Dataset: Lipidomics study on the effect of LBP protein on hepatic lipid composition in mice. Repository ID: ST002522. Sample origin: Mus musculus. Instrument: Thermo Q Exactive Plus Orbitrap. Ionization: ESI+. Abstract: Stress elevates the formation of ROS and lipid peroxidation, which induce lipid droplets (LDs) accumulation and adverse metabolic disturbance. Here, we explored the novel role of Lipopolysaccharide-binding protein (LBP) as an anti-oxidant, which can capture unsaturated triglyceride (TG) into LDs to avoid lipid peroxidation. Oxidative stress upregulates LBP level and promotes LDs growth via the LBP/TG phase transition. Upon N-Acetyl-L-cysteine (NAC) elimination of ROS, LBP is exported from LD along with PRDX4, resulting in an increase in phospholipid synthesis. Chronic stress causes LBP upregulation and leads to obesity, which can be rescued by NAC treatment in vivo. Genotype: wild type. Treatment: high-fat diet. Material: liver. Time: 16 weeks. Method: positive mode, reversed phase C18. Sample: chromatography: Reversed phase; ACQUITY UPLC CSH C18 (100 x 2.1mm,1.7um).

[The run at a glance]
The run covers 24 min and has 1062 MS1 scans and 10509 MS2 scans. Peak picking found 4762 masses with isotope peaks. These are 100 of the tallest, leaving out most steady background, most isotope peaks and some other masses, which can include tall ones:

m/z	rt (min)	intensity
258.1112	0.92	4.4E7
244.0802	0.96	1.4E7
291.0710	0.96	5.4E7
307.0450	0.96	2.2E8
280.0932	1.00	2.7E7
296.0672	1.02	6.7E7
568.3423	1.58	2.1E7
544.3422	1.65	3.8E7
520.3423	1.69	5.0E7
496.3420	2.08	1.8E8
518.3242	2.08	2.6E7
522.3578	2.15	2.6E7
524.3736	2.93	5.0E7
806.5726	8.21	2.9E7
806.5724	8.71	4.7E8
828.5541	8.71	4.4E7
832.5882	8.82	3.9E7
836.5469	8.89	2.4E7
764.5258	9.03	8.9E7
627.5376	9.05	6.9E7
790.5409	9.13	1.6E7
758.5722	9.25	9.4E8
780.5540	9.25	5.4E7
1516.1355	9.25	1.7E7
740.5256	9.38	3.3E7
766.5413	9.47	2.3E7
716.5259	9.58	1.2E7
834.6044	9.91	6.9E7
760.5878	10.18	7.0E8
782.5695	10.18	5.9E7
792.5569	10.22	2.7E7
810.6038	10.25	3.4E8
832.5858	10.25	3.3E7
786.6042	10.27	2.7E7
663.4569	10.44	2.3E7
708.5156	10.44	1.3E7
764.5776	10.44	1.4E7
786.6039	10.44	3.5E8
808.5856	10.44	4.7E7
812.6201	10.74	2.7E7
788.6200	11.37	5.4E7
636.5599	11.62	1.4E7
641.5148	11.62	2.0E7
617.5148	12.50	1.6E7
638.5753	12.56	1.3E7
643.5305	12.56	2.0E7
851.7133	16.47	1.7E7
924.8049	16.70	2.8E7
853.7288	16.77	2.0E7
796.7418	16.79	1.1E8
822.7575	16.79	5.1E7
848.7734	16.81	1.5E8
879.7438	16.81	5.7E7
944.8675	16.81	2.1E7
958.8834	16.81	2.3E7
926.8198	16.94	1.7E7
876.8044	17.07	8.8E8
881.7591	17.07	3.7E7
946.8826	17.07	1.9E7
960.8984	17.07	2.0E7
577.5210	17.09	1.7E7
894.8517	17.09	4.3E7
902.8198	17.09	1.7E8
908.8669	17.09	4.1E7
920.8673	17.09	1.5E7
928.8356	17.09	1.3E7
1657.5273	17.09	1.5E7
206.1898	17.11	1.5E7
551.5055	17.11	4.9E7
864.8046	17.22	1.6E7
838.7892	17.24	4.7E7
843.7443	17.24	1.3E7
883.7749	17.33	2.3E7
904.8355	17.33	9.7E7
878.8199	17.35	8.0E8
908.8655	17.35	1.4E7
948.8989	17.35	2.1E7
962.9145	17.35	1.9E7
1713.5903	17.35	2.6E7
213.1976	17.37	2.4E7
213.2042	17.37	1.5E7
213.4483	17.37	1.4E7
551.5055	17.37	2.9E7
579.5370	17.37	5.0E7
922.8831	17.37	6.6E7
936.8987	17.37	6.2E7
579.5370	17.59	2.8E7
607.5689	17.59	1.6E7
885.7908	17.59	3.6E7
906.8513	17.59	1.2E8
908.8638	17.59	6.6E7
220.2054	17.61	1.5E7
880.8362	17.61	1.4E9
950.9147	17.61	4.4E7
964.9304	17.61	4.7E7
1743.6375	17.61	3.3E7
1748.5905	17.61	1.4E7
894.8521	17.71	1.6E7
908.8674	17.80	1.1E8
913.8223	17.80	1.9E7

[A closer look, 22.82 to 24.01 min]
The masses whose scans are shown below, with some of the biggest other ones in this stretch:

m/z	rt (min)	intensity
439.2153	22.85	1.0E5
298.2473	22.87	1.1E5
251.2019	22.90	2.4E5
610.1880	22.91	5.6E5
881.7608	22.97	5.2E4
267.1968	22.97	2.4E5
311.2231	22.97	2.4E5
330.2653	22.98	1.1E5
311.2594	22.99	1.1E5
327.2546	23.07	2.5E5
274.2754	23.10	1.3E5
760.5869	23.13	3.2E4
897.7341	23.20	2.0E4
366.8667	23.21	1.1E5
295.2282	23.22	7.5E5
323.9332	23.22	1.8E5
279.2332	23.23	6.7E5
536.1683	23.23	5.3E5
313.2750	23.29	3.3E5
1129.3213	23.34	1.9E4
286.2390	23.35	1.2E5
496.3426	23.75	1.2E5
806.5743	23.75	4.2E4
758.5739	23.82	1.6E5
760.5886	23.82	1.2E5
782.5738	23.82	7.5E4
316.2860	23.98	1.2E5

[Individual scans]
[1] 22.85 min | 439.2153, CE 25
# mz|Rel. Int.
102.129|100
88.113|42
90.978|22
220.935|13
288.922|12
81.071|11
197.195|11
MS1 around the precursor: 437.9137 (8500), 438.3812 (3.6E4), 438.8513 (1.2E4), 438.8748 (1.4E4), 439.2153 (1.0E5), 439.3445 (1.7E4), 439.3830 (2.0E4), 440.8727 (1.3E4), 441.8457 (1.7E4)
By mass alone: 102.129 C6H16N+, 88.113 C5H14N+, 81.071 C6H9+. Ranked ion formulas (unconfirmed): C27H27N4O2+ 0.09.

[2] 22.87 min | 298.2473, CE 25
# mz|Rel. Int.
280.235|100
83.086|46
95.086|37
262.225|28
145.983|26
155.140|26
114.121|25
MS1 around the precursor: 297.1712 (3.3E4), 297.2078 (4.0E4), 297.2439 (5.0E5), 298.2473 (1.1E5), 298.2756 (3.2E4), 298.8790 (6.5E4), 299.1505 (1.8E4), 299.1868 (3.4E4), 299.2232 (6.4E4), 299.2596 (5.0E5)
Ion formula C18H33O3+; adduct and structure open. What was isolated is the M+1 isotope of that ion. The spectrum may be mixed.

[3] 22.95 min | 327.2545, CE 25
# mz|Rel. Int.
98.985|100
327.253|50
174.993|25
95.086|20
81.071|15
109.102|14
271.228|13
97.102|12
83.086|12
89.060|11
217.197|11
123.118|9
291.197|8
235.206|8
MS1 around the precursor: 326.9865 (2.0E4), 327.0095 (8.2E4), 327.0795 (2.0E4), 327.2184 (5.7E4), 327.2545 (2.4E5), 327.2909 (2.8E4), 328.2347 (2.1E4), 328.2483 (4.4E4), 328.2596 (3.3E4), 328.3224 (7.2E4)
By mass alone: 123.118 C9H15+, 109.102 C8H13+, 97.102 C7H13+, 95.086 C7H11+, 89.060 C4H9O2+, 83.086 C6H11+, 81.071 C6H9+.

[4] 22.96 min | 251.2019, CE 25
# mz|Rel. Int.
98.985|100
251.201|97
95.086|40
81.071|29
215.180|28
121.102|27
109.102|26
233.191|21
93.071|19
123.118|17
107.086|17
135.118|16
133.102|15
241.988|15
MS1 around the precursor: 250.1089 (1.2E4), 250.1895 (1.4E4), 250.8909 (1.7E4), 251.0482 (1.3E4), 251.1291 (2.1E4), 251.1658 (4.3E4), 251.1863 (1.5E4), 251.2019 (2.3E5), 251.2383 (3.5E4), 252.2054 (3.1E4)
Ion formula C16H27O2+; adduct and structure open.
Fragment ions:
  81.071: C6H9+
  93.071: C7H9+
  95.086: C7H11+
  107.086: C8H11+
  109.102: C8H13+
  121.102: C9H13+
  123.118: C9H15+
  133.102: C10H13+
  135.118: C10H15+
  215.180: C16H23+
  251.201: C16H27O2+ (precursor)

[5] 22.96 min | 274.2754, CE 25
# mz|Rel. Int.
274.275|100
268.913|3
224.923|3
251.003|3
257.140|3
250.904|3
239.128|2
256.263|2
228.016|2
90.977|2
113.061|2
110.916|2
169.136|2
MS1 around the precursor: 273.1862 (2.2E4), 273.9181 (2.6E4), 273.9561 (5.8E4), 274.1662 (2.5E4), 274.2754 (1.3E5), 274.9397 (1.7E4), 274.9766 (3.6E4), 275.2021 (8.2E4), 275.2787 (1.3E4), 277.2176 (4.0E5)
Best ion formula, uncertain: C16H36NO2+. A better scan would help confirm this. The spectrum may be mixed.

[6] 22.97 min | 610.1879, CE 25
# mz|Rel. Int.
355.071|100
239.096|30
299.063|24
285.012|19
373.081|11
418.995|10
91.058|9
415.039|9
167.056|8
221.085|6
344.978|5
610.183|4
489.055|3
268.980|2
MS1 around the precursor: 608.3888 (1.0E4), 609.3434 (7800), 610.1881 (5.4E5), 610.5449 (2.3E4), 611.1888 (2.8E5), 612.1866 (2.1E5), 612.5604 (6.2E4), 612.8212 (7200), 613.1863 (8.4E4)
Reads as siloxane background ion.

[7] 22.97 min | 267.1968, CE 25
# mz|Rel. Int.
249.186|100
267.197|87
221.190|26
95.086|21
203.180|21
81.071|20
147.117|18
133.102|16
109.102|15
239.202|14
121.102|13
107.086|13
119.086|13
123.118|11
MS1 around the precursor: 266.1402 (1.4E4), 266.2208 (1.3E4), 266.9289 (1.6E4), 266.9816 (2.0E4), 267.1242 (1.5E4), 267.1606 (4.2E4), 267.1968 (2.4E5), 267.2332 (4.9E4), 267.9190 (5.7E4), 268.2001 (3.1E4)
Ion formula C16H27O3+; adduct and structure open.
Fragment ions:
  81.071: C6H9+
  95.086: C7H11+
  107.086: C8H11+
  109.102: C8H13+
  119.086: C9H11+
  121.102: C9H13+
  123.118: C9H15+
  133.102: C10H13+
  147.117: C11H15+
  203.180: C15H23+
  239.202: C15H27O2+
  267.197: C16H27O3+ (precursor)

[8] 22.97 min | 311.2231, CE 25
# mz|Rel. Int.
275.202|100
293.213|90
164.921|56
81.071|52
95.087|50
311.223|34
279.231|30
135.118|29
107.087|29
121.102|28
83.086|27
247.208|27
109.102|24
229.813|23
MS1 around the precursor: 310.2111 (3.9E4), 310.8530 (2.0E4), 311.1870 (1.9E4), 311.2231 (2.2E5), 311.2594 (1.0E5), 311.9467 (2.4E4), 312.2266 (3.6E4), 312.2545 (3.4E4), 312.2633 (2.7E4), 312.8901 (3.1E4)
Ion formula C18H31O4+; adduct and structure open.
Fragment ions:
  81.071: C6H9+
  83.086: C6H11+
  95.087: C7H11+
  107.087: C8H11+
  109.102: C8H13+
  121.102: C9H13+
  135.118: C10H15+
  247.208: C17H27O+
  293.213: C18H29O3+
  311.223: C18H31O4+ (precursor)

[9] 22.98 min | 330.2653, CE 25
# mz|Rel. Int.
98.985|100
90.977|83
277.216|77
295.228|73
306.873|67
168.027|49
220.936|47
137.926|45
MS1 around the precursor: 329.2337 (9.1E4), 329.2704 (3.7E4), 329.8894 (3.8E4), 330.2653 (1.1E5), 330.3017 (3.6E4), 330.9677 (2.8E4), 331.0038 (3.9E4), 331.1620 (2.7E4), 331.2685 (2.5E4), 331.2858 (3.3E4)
Ion C18H36NO4+, likely [M+NH4]+ of C18H32O4; structure open. Some main peaks are unassigned, so the spectrum may be mixed. The spectrum may be mixed.

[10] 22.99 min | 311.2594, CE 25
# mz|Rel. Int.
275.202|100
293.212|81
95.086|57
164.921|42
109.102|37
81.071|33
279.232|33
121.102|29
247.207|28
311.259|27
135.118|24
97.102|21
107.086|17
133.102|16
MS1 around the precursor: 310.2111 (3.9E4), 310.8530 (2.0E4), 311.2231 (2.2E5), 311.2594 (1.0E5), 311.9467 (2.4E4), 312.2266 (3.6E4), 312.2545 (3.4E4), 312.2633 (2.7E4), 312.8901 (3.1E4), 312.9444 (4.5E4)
Best ion formula, uncertain: C19H35O3+. The call may need more than this one scan. The spectrum may be mixed.
Fragment ions:
  81.071: C6H9+
  95.086: C7H11+
  97.102: C7H13+
  107.086: C8H11+
  109.102: C8H13+
  121.102: C9H13+
  133.102: C10H13+
  135.118: C10H15+
  311.259: C19H35O3+ (precursor)

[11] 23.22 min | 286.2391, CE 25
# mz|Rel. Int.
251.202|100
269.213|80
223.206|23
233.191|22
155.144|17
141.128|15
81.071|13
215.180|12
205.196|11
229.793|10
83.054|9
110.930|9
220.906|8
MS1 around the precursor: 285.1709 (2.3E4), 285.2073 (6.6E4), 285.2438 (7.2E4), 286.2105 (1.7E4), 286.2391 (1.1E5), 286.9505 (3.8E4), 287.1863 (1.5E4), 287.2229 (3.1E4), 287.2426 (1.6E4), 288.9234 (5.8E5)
Ion C16H32NO3+, likely [M+NH4]+ of C16H28O3; structure open.
Fragment ions:
  81.071: C6H9+
  141.128: C9H17O+
  155.144: C10H19O+
  215.180: C16H23+
  233.191: C16H25O+
  269.213: C16H29O3+

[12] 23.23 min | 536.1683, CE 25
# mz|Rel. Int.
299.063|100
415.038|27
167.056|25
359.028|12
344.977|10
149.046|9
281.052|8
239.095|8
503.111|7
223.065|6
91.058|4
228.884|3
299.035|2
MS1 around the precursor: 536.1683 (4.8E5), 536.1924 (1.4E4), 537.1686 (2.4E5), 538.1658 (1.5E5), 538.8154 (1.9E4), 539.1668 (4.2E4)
Reads as siloxane background ion.

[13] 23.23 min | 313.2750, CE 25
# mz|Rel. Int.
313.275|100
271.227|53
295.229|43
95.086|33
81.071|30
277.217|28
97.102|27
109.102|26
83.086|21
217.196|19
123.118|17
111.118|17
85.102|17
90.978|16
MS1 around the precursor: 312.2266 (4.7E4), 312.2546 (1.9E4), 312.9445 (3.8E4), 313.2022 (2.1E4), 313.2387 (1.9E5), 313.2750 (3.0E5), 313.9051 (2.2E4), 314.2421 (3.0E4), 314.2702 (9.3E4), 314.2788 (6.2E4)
Ion formula C19H37O3+; adduct and structure open. Possibly formed in the source. The spectrum may be mixed.
Fragment ions:
  81.071: C6H9+
  83.086: C6H11+
  85.102: C6H13+
  95.086: C7H11+
  97.102: C7H13+
  109.102: C8H13+
  111.118: C8H15+
  123.118: C9H15+
  217.196: C16H25+
  313.275: C19H37O3+ (precursor)

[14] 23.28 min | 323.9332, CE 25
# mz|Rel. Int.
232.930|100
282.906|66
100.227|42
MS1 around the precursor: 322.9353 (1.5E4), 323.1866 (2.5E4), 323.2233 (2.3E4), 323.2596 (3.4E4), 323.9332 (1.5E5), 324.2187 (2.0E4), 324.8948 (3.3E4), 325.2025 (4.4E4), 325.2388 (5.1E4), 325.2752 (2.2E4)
Reads as inorganic or metal-containing ion. A better scan would help confirm this.

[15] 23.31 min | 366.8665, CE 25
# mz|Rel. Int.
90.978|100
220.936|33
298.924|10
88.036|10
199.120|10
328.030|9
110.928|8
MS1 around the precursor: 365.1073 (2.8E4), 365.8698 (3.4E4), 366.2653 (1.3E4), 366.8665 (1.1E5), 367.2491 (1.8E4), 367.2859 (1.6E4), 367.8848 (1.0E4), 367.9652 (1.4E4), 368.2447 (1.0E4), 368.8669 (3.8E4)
Reads as inorganic or metal-containing ion.

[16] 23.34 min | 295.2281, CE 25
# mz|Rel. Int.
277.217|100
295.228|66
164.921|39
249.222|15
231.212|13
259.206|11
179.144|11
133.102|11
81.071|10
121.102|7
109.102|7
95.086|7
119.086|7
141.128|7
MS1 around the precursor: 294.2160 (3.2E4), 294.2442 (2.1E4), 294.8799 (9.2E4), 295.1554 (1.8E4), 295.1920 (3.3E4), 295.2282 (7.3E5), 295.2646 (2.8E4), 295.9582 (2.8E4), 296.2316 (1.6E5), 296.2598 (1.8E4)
Ion formula C18H31O3+; adduct and structure open.

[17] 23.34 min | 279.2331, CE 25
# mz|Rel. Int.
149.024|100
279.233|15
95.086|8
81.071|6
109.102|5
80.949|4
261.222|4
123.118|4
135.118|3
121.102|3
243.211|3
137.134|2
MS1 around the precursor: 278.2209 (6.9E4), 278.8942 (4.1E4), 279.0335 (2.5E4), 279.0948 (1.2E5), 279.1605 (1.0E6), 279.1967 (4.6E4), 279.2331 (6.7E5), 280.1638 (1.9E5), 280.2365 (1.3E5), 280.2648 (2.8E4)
Ion formula C18H31O2+; adduct and structure open. Some main peaks are unassigned, so the spectrum may be mixed. The spectrum may be mixed.

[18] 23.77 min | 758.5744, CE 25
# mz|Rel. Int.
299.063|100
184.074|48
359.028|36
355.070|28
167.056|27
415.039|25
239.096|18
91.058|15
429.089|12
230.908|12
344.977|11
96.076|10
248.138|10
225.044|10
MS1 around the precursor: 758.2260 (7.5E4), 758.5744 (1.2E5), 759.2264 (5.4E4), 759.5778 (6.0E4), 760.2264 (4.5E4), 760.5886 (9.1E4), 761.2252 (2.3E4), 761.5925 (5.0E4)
Ion formula C42H81NO8P+; adduct and structure open. A better scan would help confirm this.

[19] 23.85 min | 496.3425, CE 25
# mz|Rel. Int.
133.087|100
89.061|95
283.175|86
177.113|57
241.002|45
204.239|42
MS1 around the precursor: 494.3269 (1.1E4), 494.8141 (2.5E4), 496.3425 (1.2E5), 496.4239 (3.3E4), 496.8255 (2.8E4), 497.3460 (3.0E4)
Ion formula C24H51NO7P+; adduct and structure open.

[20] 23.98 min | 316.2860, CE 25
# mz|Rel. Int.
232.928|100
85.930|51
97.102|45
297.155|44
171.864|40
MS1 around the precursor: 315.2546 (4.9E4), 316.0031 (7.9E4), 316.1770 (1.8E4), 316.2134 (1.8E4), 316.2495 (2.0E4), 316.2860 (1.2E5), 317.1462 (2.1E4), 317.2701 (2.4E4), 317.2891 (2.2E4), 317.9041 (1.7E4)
Ion formula C18H38NO3+; adduct and structure open. Some main peaks are unassigned, so the spectrum may be mixed. The spectrum may be mixed.

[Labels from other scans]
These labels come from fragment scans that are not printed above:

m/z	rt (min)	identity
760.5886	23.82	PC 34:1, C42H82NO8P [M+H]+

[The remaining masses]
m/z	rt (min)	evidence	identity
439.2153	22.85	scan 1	not assigned
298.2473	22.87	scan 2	perhaps an isotope peak of C18H33O3+
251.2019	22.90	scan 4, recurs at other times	C16H27O2+ (perhaps background, or a peak's tail)
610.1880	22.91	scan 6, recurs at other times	probably a siloxane background ion (perhaps background, or a peak's tail)
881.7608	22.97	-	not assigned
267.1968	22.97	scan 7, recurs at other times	C16H27O3+ (perhaps background, or a peak's tail)
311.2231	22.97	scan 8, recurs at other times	C18H31O4+ (perhaps background, or a peak's tail)
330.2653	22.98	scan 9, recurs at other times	probably C18H32O4 [M+NH4]+ (the spectrum may be mixed) (perhaps background, or a peak's tail)
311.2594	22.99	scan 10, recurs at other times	tentatively C19H35O3+ (the spectrum may be mixed) (perhaps background, or a peak's tail)
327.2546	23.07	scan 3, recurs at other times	not assigned (perhaps background, or a peak's tail)
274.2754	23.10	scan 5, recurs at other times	tentatively C16H36NO2+ (the spectrum may be mixed) (perhaps background, or a peak's tail)
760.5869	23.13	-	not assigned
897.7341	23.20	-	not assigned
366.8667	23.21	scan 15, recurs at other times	probably an inorganic or metal-containing ion (perhaps background, or a peak's tail)
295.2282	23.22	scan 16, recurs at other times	probably C18H31O3+ (perhaps background, or a peak's tail)
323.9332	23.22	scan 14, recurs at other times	probably an inorganic or metal-containing ion (perhaps background, or a peak's tail)
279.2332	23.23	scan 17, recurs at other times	probably C18H31O2+ (the spectrum may be mixed) (perhaps background, or a peak's tail)
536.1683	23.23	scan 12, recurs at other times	probably a siloxane background ion (perhaps background, or a peak's tail)
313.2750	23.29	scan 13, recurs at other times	C19H37O3+ (the spectrum may be mixed) (perhaps background, or a peak's tail)
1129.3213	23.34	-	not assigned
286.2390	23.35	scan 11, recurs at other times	probably C16H28O3 [M+NH4]+ (perhaps background, or a peak's tail)
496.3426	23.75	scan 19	probably C24H51NO7P+
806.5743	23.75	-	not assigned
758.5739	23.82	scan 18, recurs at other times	probably C42H81NO8P+ (perhaps background, or a peak's tail)
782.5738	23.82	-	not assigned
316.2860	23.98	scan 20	probably C18H38NO3+ (the spectrum may be mixed)